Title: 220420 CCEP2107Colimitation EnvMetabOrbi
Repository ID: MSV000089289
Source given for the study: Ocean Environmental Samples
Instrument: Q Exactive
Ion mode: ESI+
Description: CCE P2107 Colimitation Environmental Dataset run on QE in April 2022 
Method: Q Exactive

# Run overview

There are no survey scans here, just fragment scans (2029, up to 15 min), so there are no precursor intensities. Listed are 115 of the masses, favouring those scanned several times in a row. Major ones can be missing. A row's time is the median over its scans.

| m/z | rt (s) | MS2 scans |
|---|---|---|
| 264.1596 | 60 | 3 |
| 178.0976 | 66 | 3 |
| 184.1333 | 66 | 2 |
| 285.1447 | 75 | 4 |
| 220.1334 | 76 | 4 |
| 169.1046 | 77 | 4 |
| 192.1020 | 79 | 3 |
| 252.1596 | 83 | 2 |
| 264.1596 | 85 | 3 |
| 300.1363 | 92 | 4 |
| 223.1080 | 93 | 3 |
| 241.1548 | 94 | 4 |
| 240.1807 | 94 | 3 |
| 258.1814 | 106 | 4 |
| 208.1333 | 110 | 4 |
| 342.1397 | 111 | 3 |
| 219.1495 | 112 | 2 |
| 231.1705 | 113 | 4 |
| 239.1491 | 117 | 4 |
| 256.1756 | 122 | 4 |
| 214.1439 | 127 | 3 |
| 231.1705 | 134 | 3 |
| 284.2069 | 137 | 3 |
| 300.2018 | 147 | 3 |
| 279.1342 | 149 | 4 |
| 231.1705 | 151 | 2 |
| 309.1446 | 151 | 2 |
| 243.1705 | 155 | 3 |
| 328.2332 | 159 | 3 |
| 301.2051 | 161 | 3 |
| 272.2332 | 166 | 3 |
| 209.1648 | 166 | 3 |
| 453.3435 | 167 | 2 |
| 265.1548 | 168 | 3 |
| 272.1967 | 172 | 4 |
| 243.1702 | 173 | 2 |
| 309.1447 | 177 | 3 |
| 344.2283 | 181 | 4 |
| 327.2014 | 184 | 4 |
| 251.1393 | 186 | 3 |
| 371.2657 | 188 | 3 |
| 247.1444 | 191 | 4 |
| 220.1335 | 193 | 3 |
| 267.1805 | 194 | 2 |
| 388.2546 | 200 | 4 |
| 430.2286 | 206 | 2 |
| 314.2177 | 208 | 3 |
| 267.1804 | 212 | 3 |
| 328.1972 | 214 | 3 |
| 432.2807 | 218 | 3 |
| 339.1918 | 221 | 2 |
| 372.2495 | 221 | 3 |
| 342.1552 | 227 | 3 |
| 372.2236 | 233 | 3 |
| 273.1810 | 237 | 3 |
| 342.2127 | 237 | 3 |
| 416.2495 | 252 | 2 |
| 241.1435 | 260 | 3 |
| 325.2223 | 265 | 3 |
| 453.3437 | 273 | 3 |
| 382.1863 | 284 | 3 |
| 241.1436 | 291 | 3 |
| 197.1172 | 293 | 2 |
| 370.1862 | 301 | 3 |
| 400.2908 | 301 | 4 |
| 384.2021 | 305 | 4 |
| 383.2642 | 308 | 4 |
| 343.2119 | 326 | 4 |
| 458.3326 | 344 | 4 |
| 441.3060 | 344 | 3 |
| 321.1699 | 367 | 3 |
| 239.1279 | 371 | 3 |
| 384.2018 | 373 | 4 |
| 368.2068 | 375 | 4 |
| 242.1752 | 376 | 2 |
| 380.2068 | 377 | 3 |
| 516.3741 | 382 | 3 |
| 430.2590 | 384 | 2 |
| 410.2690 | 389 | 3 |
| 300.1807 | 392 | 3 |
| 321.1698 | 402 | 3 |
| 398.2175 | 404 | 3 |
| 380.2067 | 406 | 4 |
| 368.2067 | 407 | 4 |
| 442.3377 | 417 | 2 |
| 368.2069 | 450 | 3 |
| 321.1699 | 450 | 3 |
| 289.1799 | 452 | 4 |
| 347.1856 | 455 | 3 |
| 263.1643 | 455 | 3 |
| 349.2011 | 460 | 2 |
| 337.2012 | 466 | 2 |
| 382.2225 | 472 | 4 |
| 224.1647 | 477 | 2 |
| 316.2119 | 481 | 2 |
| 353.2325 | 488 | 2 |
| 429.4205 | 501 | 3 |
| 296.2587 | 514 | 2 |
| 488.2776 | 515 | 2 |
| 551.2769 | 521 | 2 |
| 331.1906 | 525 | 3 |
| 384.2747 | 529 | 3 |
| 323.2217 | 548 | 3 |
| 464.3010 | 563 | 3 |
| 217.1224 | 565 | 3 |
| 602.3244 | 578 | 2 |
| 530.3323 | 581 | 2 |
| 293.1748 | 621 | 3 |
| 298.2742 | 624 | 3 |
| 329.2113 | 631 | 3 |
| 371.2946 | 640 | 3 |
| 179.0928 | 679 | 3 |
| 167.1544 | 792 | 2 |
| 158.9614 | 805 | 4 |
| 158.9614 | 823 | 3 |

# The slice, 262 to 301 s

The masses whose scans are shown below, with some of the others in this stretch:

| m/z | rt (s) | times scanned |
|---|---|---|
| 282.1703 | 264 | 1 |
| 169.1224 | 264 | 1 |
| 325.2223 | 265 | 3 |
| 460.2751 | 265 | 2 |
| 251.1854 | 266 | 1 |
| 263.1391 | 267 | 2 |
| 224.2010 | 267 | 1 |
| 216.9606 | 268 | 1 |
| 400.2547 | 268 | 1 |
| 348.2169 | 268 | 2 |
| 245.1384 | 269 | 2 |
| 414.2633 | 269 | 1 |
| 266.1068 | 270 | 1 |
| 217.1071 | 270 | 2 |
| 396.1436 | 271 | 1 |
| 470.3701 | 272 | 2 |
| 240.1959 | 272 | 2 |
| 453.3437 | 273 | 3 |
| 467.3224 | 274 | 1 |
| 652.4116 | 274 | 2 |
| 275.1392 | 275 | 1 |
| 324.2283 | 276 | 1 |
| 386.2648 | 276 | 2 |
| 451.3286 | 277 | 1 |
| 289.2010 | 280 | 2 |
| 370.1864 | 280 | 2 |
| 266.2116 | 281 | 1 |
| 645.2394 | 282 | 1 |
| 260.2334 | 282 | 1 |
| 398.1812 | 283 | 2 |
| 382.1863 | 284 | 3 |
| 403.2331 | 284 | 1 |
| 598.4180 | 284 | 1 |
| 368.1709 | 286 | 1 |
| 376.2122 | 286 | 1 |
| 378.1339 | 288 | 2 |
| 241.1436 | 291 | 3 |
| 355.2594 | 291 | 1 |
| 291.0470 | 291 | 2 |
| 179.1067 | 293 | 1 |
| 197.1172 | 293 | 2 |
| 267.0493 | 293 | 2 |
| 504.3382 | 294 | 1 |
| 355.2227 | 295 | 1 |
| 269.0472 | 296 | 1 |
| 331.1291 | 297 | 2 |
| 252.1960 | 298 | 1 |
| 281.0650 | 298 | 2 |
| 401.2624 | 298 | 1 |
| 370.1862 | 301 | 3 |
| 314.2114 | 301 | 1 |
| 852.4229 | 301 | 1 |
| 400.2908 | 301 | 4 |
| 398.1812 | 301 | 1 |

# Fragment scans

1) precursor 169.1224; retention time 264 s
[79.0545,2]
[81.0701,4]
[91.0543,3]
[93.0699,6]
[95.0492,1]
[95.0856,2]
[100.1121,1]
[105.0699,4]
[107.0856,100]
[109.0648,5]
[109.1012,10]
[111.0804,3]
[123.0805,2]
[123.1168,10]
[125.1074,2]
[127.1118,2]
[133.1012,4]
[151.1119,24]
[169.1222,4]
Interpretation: C10H17O2+; most likely C10H16O2 as [M+H]+. No structure assigned.
Candidates for C10H16O2 [M+H]+, with the chance of each:
  0.20 Geranic acid, CC(C)=CCCC(C)=CC(=O)O
  0.06 5-(4-methylpent-3-enyl)oxolan-2-one, CC(C)=CCCC1CCC(=O)O1
  0.04 UNII-X12NB2ST6R, CCC=CCCC1CCC(=O)O1
  0.04 eldanolide, CC(C)=CCC1OC(=O)CC1C
  0.66 something else
Peaks:
  169.1222 = C10H17O2+ (precursor)
  151.1119 = C10H15O+ loss of H2O
  123.1168 = C9H15+ loss of CH2O2
  109.1012 = C8H13+ loss of C2H4O2
  109.0648 = C7H9O+ loss of C3H8O
  107.0856 = C8H11+ loss of C2H6O2
  93.0699 = C7H9+ loss of C3H8O2

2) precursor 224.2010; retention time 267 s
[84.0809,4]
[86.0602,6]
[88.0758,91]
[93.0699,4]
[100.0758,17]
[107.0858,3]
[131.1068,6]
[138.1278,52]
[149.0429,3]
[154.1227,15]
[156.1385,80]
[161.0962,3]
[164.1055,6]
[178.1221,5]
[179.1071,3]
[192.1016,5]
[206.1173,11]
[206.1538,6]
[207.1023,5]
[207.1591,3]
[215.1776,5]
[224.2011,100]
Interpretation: C14H26NO+; most likely C14H25NO as [M+H]+. No structure assigned.
Peaks:
  224.2011 = C14H26NO+ (precursor)
  156.1385 = C9H18NO+ loss of C5H8
  154.1227 = C9H16NO+ loss of C5H10
  138.1278 = C9H16N+ loss of C5H10O
  100.0758 = C5H10NO+ loss of C9H16
  88.0758 = C4H10NO+ loss of C10H16
  86.0602 = C4H8NO+ loss of C10H18
  84.0809 = C5H10N+ loss of C9H16O

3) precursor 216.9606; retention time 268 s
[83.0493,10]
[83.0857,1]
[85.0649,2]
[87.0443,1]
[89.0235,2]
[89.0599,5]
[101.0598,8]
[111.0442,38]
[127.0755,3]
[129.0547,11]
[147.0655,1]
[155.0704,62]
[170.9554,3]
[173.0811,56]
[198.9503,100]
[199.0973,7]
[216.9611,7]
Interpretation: C6H6BrN2O2+; most likely C6H5BrN2O2 as [M+H]+. No structure assigned. Some main peaks are unassigned, so the spectrum may be mixed.

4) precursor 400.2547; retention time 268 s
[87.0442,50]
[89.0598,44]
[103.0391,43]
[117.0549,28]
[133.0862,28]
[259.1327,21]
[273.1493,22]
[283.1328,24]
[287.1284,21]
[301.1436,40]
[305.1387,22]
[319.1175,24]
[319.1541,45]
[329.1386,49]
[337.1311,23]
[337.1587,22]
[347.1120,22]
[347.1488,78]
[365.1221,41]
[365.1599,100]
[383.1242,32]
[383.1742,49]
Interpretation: The ion is C17H38NO9+. A better scan would help confirm this. Some main peaks are unassigned, so the spectrum may be mixed.

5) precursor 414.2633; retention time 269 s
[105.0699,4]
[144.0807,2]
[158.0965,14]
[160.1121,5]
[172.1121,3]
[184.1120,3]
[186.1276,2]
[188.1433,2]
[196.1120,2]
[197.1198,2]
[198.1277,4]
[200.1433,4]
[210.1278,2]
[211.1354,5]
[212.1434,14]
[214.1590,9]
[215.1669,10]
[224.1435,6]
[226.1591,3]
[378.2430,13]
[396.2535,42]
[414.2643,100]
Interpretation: The ion is C25H36NO4+.
Peaks:
  414.2643 = C25H36NO4+ (precursor)
  396.2535 = C25H34NO3+ loss of H2O
  378.2430 = C25H32NO2+ loss of 2 H2O
  226.1591 = C16H20N+ loss of C9H16O4
  224.1435 = C16H18N+ loss of C9H18O4
  215.1669 = C15H21N+•
  214.1590 = C15H20N+
  212.1434 = C15H18N+
  211.1354 = C15H17N+•
  210.1278 = C15H16N+
  200.1433 = C14H18N+
  198.1277 = C14H16N+
  196.1120 = C14H14N+
  188.1433 = C13H18N+
  186.1276 = C13H16N+
  184.1120 = C13H14N+
  172.1121 = C12H14N+
  160.1121 = C11H14N+
  158.0965 = C11H12N+
  144.0807 = C10H10N+
  105.0699 = C8H9+

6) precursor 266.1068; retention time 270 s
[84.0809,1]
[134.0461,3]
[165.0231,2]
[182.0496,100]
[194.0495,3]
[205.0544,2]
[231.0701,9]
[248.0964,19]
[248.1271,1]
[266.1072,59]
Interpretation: Likely CSc1nc(NCC=C(C)CO)c2[nH]cnc2n1 (C11H15N5OS, [M+H]+).
Candidates for C11H15N5OS [M+H]+, with the chance of each:
  0.80 CSc1nc(NCC=C(C)CO)c2[nH]cnc2n1
  0.20 something else
Peaks:
  266.1072 = C11H16N5OS+ (precursor)
  248.0964 = C11H14N5S+ loss of H2O
  231.0701 = C11H11N4S+ loss of H2O + NH3
  182.0496 = C6H8N5S+ from *Nc1nc(SC)nc2nc[nH]c12

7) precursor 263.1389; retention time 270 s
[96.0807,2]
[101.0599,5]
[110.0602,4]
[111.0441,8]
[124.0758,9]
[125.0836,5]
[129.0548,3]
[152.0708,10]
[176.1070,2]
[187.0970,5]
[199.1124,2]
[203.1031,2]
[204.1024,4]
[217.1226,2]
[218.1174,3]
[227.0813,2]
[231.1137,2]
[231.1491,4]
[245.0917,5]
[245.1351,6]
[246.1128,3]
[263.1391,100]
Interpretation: Best ion formula, uncertain: C14H19N2O3+. A better scan would help confirm this.
Peaks:
  263.1391 = C14H19N2O3+ (precursor)
  246.1128 = C14H16NO3+ loss of NH3
  231.1137 = C13H15N2O2+ loss of CH4O
  218.1174 = C13H16NO2+ loss of CH3NO
  204.1024 = C12H14NO2+ loss of C2H5NO
  176.1070 = C11H14NO+ loss of C3H5NO2
  152.0708 = C8H10NO2+ loss of C6H9NO
  129.0548 = C6H9O3+ loss of C8H10N2
  124.0758 = C7H10NO+ loss of C7H9NO2
  111.0441 = C6H7O2+ loss of C8H12N2O
  110.0602 = C6H8NO+ loss of C8H11NO2
  101.0599 = C5H9O2+ loss of C9H10N2O
  96.0807 = C6H10N+ loss of C8H9NO3

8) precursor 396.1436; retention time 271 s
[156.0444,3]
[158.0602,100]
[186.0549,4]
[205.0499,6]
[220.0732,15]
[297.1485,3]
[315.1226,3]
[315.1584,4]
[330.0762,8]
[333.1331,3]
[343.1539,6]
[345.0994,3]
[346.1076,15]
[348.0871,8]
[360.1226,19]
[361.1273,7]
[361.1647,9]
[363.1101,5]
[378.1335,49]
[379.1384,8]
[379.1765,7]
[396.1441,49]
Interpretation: C22H22NO6+; most likely C22H21NO6 as [M+H]+. No structure assigned.
Peaks:
  396.1441 = C22H22NO6+ (precursor)
  378.1335 = C22H20NO5+ loss of H2O
  360.1226 = C22H18NO4+ loss of 2 H2O
  348.0871 = C20H14NO5+
  346.1076 = C21H16NO4+
  330.0762 = C20H12NO4+
  220.0732 = C12H12O4+•
  205.0499 = C11H9O4+ loss of C11H13NO2
  186.0549 = C11H8NO2+
  158.0602 = C10H8NO+

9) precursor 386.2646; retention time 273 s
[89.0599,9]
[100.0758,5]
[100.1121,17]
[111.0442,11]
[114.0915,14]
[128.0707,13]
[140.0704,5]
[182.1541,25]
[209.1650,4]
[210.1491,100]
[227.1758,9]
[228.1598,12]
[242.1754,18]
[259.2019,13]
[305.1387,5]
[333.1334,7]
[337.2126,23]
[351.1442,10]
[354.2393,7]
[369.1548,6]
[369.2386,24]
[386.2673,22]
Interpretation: C19H36N3O5+; most likely C19H35N3O5 as [M+H]+. No structure assigned.
Peaks:
  386.2673 = C19H36N3O5+ (precursor)
  369.2386 = C19H33N2O5+ loss of NH3
  354.2393 = C18H32N3O4+ loss of CH4O
  337.2126 = C18H29N2O4+
  259.2019 = C13H27N2O3+ loss of C6H9NO2
  242.1754 = C13H24NO3+ loss of C6H12N2O2
  228.1598 = C12H22NO3+ loss of C7H14N2O2
  227.1758 = C12H23N2O2+ loss of C7H13NO3
  210.1491 = C12H20NO2+ loss of C7H16N2O3
  209.1650 = C12H21N2O+ loss of C7H15NO4
  182.1541 = C11H20NO+
  140.0704 = C7H10NO2+
  128.0707 = C6H10NO2+
  114.0915 = C6H12NO+
  111.0442 = C6H7O2+
  100.1121 = C6H14N+
  100.0758 = C5H10NO+

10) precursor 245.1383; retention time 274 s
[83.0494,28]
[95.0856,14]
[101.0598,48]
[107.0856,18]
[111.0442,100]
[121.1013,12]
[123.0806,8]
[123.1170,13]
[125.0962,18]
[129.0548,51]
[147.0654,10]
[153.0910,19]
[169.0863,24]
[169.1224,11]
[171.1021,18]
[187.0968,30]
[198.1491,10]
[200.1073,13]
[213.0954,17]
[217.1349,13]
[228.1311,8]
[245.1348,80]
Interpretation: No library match. Ranked ion formulas (unconfirmed): C12H21O5+, score 0.76. Top candidate: [M+H]+ of C12H20O5. If C12H21O5+: peaks explained: 187.0968 C9H15O4+, 171.1021 C9H15O3+, 169.1224 C10H17O2+, 169.0863 C9H13O3+, 153.0910 C9H13O2+, 147.0654 C6H11O4+, 129.0548 C6H9O3+, 125.0962 C8H13O+, 123.1170 C9H15+, 123.0806 C8H11O+, 111.0442 C6H7O2+, 107.0856 C8H11+, 101.0598 C5H9O2+, 95.0856 C7H11+, 83.0494 C5H7O+.

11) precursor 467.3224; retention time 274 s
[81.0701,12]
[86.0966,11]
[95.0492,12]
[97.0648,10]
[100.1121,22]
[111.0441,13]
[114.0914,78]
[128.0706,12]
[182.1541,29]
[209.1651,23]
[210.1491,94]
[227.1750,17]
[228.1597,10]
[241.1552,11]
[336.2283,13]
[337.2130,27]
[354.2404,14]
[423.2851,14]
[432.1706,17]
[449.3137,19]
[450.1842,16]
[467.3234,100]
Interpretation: C24H43N4O5+; most likely C24H42N4O5 as [M+H]+. No structure assigned.
Peaks:
  467.3234 = C24H43N4O5+ (precursor)
  449.3137 = C24H41N4O4+ loss of H2O
  423.2851 = C23H39N2O5+ loss of CH4N2
  354.2404 = C20H34O5+•
  337.2130 = C18H29N2O4+ loss of C6H14N2O
  336.2283 = C18H30N3O3+ loss of C6H13NO2
  241.1552 = C12H21N2O3+
  228.1597 = C12H22NO3+
  227.1750 = C12H23N2O2+
  210.1491 = C12H20NO2+
  209.1651 = C12H21N2O+
  182.1541 = C11H20NO+
  128.0706 = C6H10NO2+
  114.0914 = C6H12NO+
  111.0441 = C6H7O2+
  100.1121 = C6H14N+
  97.0648 = C6H9O+
  95.0492 = C6H7O+
  86.0966 = C5H12N+
  81.0701 = C6H9+

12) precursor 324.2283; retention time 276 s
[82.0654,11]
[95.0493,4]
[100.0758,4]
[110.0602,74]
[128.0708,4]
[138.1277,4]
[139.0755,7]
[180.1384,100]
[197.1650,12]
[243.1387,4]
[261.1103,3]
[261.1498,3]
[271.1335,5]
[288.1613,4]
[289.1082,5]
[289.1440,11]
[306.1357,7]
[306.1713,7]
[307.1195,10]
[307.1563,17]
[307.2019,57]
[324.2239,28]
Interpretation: The ion is C17H30N3O3+.
Peaks:
  307.2019 = C17H27N2O3+ loss of NH3
  197.1650 = C11H21N2O+ loss of C6H9NO2
  180.1384 = C11H18NO+ loss of C6H12N2O2
  139.0755 = C8H11O2+ loss of C9H19N3O
  110.0602 = C6H8NO+
  100.0758 = C5H10NO+
  95.0493 = C6H7O+
  82.0654 = C5H8N+

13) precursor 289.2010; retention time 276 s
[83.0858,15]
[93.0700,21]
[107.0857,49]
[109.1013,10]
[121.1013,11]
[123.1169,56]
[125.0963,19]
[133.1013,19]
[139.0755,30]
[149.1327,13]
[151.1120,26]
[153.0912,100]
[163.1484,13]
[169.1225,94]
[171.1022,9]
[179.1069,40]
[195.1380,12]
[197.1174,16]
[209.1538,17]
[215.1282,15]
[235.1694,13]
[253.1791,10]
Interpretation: C15H29O5+; most likely C15H28O5 as [M+H]+. No structure assigned.
Peaks:
  253.1791 = C15H25O3+ loss of 2 H2O
  235.1694 = C15H23O2+ loss of 3 H2O
  215.1282 = C11H19O4+ loss of C4H10O
  209.1538 = C13H21O2+
  195.1380 = C12H19O2+
  171.1022 = C9H15O3+ loss of C6H14O2
  169.1225 = C10H17O2+ loss of C5H12O3
  163.1484 = C12H19+
  153.0912 = C9H13O2+
  151.1120 = C10H15O+
  149.1327 = C11H17+
  139.0755 = C8H11O2+
  125.0963 = C8H13O+ loss of C7H16O4
  123.1169 = C9H15+ loss of C6H14O5
  109.1013 = C8H13+ loss of C7H16O5
  107.0857 = C8H11+
  93.0700 = C7H9+
  83.0858 = C6H11+

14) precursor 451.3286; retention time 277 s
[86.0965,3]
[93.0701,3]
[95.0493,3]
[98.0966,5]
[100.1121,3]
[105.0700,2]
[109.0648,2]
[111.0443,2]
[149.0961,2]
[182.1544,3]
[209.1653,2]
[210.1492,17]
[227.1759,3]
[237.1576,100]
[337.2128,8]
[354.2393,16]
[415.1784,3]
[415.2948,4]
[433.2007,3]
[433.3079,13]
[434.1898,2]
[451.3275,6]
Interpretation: The ion is C24H43N4O4+. A better scan would help confirm this.

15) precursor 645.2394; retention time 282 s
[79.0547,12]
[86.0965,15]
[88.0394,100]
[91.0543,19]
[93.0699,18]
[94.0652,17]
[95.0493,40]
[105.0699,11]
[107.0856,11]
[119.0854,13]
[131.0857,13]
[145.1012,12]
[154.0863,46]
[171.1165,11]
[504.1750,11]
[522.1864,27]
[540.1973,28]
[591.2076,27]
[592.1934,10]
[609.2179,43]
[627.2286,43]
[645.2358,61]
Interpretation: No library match. Ranked ion formulas (unconfirmed): C42H33N2O5+, score 0.11. Mass differences fit H2O to 627.2286, 2 H2O to 609.2179, 3 H2O to 591.2076. By mass alone: 171.1165 C13H15+, 154.0863 C8H12NO2+, 131.0857 C10H11+, 119.0854 C9H11+, 107.0856 C8H11+, 105.0699 C8H9+, 95.0493 C6H7O+, 94.0652 C6H8N+, 93.0699 C7H9+, 91.0543 C7H7+, 88.0394 C3H6NO2+, 86.0965 C5H12N+, 79.0547 C6H7+.

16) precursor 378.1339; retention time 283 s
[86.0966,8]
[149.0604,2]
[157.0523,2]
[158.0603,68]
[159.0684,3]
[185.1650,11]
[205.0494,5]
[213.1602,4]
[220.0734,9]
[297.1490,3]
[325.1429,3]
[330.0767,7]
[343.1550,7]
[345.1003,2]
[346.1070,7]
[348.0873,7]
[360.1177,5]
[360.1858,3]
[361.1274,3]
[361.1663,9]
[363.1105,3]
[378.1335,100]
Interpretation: C22H20NO5+; most likely C22H19NO5 as [M+H]+. No structure assigned.
Peaks:
  378.1335 = C22H20NO5+ (precursor)
  348.0873 = C20H14NO5+ loss of C2H6
  346.1070 = C21H16NO4+ loss of CH4O
  330.0767 = C20H12NO4+
  220.0734 = C12H12O4+•
  205.0494 = C11H9O4+ loss of C11H11NO
  158.0603 = C10H8NO+

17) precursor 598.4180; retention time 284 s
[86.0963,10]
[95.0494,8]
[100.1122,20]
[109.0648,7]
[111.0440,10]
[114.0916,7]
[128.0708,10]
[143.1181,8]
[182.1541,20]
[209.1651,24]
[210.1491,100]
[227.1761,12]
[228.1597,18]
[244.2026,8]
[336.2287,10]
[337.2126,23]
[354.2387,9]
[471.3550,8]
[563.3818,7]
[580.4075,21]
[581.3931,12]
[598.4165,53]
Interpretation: C30H56N5O7+; most likely C30H55N5O7 as [M+H]+. No structure assigned.
Peaks:
  598.4165 = C30H56N5O7+ (precursor)
  580.4075 = C30H54N5O6+ loss of H2O
  563.3818 = C30H51N4O6+ loss of H2O + NH3
  471.3550 = C24H47N4O5+ loss of C6H9NO2
  354.2387 = C18H32N3O4+
  337.2126 = C18H29N2O4+
  336.2287 = C18H30N3O3+
  244.2026 = C12H26N3O2+
  228.1597 = C12H22NO3+
  227.1761 = C12H23N2O2+
  210.1491 = C12H20NO2+
  209.1651 = C12H21N2O+
  182.1541 = C11H20NO+
  143.1181 = C7H15N2O+
  128.0708 = C6H10NO2+
  114.0916 = C6H12NO+
  111.0440 = C6H7O2+
  109.0648 = C7H9O+
  100.1122 = C6H14N+
  95.0494 = C6H7O+
  86.0963 = C5H12N+

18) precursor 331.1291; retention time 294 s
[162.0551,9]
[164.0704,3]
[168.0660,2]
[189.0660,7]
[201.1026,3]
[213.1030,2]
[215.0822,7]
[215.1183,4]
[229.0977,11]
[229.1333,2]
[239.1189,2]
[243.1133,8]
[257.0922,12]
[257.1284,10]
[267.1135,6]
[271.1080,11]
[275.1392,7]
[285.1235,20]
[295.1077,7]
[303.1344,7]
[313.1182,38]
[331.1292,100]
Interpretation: The ion is C17H19N2O5+.
Peaks:
  331.1292 = C17H19N2O5+ (precursor)
  313.1182 = C17H17N2O4+ loss of H2O
  303.1344 = C16H19N2O4+ loss of CO
  295.1077 = C17H15N2O3+ loss of 2 H2O
  285.1235 = C16H17N2O3+ loss of CH2O2
  275.1392 = C15H19N2O3+ loss of C2O2
  271.1080 = C15H15N2O3+ loss of C2H4O2
  267.1135 = C16H15N2O2+ loss of CH2O2 + H2O
  257.1284 = C15H17N2O2+ loss of C2H2O3
  257.0922 = C14H13N2O3+ loss of C3H6O2
  243.1133 = C14H15N2O2+ loss of C3H4O3
  239.1189 = C15H15N2O+ loss of C2H4O4
  229.1333 = C14H17N2O+ loss of C3H2O4
  229.0977 = C13H13N2O2+ loss of C4H6O3
  215.1183 = C13H15N2O+ loss of C4H4O4
  215.0822 = C12H11N2O2+ loss of C5H8O3
  213.1030 = C13H13N2O+ loss of C4H6O4
  201.1026 = C12H13N2O+ loss of C5H6O4
  189.0660 = C10H9N2O2+ loss of C7H10O3
  168.0660 = C8H10NO3+ loss of C9H9NO2
  164.0704 = C9H10NO2+ loss of C8H9NO3
  162.0551 = C9H8NO2+ loss of C8H11NO3

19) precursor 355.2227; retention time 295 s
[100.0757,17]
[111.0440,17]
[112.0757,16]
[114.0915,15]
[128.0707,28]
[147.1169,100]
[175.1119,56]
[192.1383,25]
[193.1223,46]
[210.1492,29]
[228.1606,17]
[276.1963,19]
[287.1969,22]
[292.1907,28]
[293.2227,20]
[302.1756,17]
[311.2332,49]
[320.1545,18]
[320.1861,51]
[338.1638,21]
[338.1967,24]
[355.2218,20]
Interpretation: Best ion formula, uncertain: C18H31N2O5+.
Peaks:
  355.2218 = C18H31N2O5+ (precursor)
  338.1967 = C18H28NO5+ loss of NH3
  320.1861 = C18H26NO4+ loss of H2O + NH3
  311.2332 = C17H31N2O3+ loss of CO2
  302.1756 = C18H24NO3+ loss of 2 H2O + NH3
  293.2227 = C17H29N2O2+ loss of CH2O3
  292.1907 = C17H26NO3+ loss of CH5NO2
  287.1969 = C14H27N2O4+ loss of C4H4O
  276.1963 = C17H26NO2+ loss of CH5NO3
  228.1606 = C12H22NO3+ loss of C6H9NO2
  210.1492 = C12H20NO2+ loss of C6H11NO3
  193.1223 = C12H17O2+ loss of C6H14N2O3
  192.1383 = C12H18NO+ loss of C6H13NO4
  175.1119 = C12H15O+ loss of C6H16N2O4
  147.1169 = C11H15+
  128.0707 = C6H10NO2+
  114.0915 = C6H12NO+
  112.0757 = C6H10NO+
  111.0440 = C6H7O2+
  100.0757 = C5H10NO+

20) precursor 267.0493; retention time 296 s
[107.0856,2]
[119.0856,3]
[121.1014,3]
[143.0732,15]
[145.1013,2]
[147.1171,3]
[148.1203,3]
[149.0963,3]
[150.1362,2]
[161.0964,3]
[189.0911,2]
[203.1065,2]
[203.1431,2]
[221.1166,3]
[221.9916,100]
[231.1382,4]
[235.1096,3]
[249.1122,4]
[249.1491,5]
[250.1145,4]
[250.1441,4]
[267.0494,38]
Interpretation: C12H16BrN2+; most likely C12H15BrN2 as [M+H]+. No structure assigned.
Peaks:
  267.0494 = C12H16BrN2+ (precursor)
  221.9916 = C10H9BrN+ loss of C2H7N
  143.0732 = C10H9N+•

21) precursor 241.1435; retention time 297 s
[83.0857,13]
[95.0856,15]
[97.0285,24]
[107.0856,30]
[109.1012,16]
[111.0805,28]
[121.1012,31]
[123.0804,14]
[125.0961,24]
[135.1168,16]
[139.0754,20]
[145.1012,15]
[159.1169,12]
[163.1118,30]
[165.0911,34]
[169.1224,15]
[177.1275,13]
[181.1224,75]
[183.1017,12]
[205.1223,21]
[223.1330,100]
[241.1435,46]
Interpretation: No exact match. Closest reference: 2-((1S)-1-Hydroxypentyl)-4-methoxy-2,3-dihydropyran-6-one, CCCCC(O)C1CC(OC)=CC(=O)O1 ([M+H]+ 215.1278), shifted by +26.0157 (+C2H2). (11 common, 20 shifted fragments) Likely C13H20O4, observed as [M+H]+. Treat the relationship as a lead only.
Peaks:
  241.1435 = C13H21O4+ (precursor)
  223.1330 = C13H19O3+ loss of H2O
  205.1223 = C13H17O2+ loss of 2 H2O
  183.1017 = C10H15O3+ loss of C3H6O
  181.1224 = C11H17O2+ loss of C2H4O2
  177.1275 = C12H17O+ loss of CH2O2 + H2O
  169.1224 = C10H17O2+ loss of C3H4O2
  165.0911 = C10H13O2+ loss of C3H8O2
  163.1118 = C11H15O+ loss of C2H6O3
  139.0754 = C8H11O2+ loss of C5H10O2
  135.1168 = C10H15+ loss of C3H6O4
  125.0961 = C8H13O+ loss of C5H8O3
  123.0804 = C8H11O+ loss of C5H10O3
  111.0805 = C7H11O+ loss of C6H10O3
  109.1012 = C8H13+ loss of C5H8O4
  107.0856 = C8H11+ loss of C5H10O4
  95.0856 = C7H11+ loss of C6H10O4
  83.0857 = C6H11+ loss of C7H10O4

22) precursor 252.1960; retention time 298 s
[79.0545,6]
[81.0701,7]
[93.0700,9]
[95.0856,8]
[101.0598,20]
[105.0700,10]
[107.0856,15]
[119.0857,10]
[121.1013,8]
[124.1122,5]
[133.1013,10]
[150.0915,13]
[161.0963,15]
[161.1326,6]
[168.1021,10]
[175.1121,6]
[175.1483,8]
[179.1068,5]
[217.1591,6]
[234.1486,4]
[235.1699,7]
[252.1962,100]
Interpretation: The ion is C15H26NO2+.
Peaks:
  252.1962 = C15H26NO2+ (precursor)
  235.1699 = C15H23O2+ loss of NH3
  217.1591 = C15H21O+ loss of H2O + NH3
  179.1068 = C11H15O2+ loss of C4H11N
  175.1483 = C13H19+ loss of C2H7NO2
  175.1121 = C12H15O+
  168.1021 = C9H14NO2+ loss of C6H12
  161.1326 = C12H17+ loss of C3H9NO2
  150.0915 = C9H12NO+ loss of C6H14O
  124.1122 = C8H14N+ loss of C7H12O2
  119.0857 = C9H11+ loss of C6H15NO2
  107.0856 = C8H11+ loss of C7H15NO2
  105.0700 = C8H9+ loss of C7H17NO2
  101.0598 = C5H9O2+ loss of C10H17N
  95.0856 = C7H11+ loss of C8H15NO2
  93.0700 = C7H9+ loss of C8H17NO2
  81.0701 = C6H9+ loss of C9H17NO2
  79.0545 = C6H7+ loss of C9H19NO2

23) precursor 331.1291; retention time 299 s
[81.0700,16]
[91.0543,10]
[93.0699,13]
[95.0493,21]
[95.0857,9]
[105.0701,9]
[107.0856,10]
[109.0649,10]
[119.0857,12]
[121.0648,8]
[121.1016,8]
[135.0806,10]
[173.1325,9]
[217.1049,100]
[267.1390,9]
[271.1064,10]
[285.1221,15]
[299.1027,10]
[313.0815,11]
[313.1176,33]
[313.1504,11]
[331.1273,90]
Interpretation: The ion is C17H19N2O5+. A better scan would help confirm this.

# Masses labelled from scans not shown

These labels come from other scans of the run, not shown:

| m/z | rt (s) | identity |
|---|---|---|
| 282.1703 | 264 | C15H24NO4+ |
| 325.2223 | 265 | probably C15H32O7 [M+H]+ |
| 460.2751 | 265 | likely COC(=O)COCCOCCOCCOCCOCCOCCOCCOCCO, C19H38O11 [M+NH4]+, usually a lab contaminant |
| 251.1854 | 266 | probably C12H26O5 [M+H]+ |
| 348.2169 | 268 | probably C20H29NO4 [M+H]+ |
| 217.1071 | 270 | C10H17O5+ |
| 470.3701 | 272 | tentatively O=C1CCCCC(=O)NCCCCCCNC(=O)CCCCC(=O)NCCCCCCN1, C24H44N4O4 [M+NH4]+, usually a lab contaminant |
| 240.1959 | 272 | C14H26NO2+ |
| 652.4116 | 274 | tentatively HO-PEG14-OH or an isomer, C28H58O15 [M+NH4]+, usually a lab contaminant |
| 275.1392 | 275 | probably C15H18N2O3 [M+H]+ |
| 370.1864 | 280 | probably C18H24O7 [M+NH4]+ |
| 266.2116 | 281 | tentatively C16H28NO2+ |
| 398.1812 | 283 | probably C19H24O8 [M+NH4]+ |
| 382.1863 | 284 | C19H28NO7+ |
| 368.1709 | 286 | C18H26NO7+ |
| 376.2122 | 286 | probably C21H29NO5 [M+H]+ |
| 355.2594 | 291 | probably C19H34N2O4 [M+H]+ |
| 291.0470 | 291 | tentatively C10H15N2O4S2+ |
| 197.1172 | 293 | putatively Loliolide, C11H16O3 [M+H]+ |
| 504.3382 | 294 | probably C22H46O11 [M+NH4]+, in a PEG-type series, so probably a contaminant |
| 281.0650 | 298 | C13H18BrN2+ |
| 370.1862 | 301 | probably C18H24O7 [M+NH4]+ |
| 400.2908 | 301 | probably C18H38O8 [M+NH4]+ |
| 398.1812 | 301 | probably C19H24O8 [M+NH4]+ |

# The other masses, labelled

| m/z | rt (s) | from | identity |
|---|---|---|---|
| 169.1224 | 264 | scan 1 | probably C10H16O2 [M+H]+ |
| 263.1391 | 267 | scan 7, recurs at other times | tentatively C14H19N2O3+ (perhaps background, or a peak's tail) |
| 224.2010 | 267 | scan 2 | probably C14H25NO [M+H]+ |
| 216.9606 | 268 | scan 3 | probably C6H5BrN2O2 [M+H]+ (the spectrum may be mixed) |
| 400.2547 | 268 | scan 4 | probably C17H38NO9+ (the spectrum may be mixed) |
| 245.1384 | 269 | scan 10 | unknown |
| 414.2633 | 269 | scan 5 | C25H36NO4+ |
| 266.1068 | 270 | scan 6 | likely CSc1nc(NCC=C(C)CO)c2[nH]cnc2n1, C11H15N5OS [M+H]+ |
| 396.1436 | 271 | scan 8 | probably C22H21NO6 [M+H]+ |
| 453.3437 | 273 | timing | probably [M+H]+ of the molecule that gives 470.3701 (tentatively O=C1CCCCC(=O)NCCCCCCNC(=O)CCCCC(=O)NCCCCCCN1), usually a lab contaminant |
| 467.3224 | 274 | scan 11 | probably C24H42N4O5 [M+H]+ |
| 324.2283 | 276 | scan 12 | C17H30N3O3+ |
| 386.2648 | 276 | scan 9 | probably C19H35N3O5 [M+H]+ |
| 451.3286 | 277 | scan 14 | probably C24H43N4O4+ |
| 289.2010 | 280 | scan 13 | probably C15H28O5 [M+H]+ |
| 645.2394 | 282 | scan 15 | unknown |
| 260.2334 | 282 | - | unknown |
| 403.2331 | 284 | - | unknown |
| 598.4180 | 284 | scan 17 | probably C30H55N5O7 [M+H]+ |
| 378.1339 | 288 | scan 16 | probably C22H19NO5 [M+H]+ |
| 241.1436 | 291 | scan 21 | probably C13H20O4 [M+H]+ |
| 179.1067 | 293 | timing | probably [M+H-H2O]+ of the molecule that gives 197.1172 (putatively Loliolide) |
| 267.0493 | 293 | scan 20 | probably C12H15BrN2 [M+H]+ |
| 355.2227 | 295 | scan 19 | tentatively C18H31N2O5+ |
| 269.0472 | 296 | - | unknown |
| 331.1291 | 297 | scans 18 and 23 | C17H19N2O5+ |
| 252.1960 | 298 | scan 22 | C15H26NO2+ |
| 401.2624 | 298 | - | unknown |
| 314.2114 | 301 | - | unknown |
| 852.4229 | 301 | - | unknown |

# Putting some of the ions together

- At 272 s, 2 masses probably come from one molecule, tentatively O=C1CCCCC(=O)NCCCCCCNC(=O)CCCCC(=O)NCCCCCCN1 (C24H44N4O4), usually a lab contaminant: 470.3701 [M+NH4]+ and 453.3437 [M+H]+.
- At 293 s, 2 masses probably come from one molecule, putatively Loliolide (C11H16O3): 197.1172 [M+H]+ and 179.1067 [M+H-H2O]+.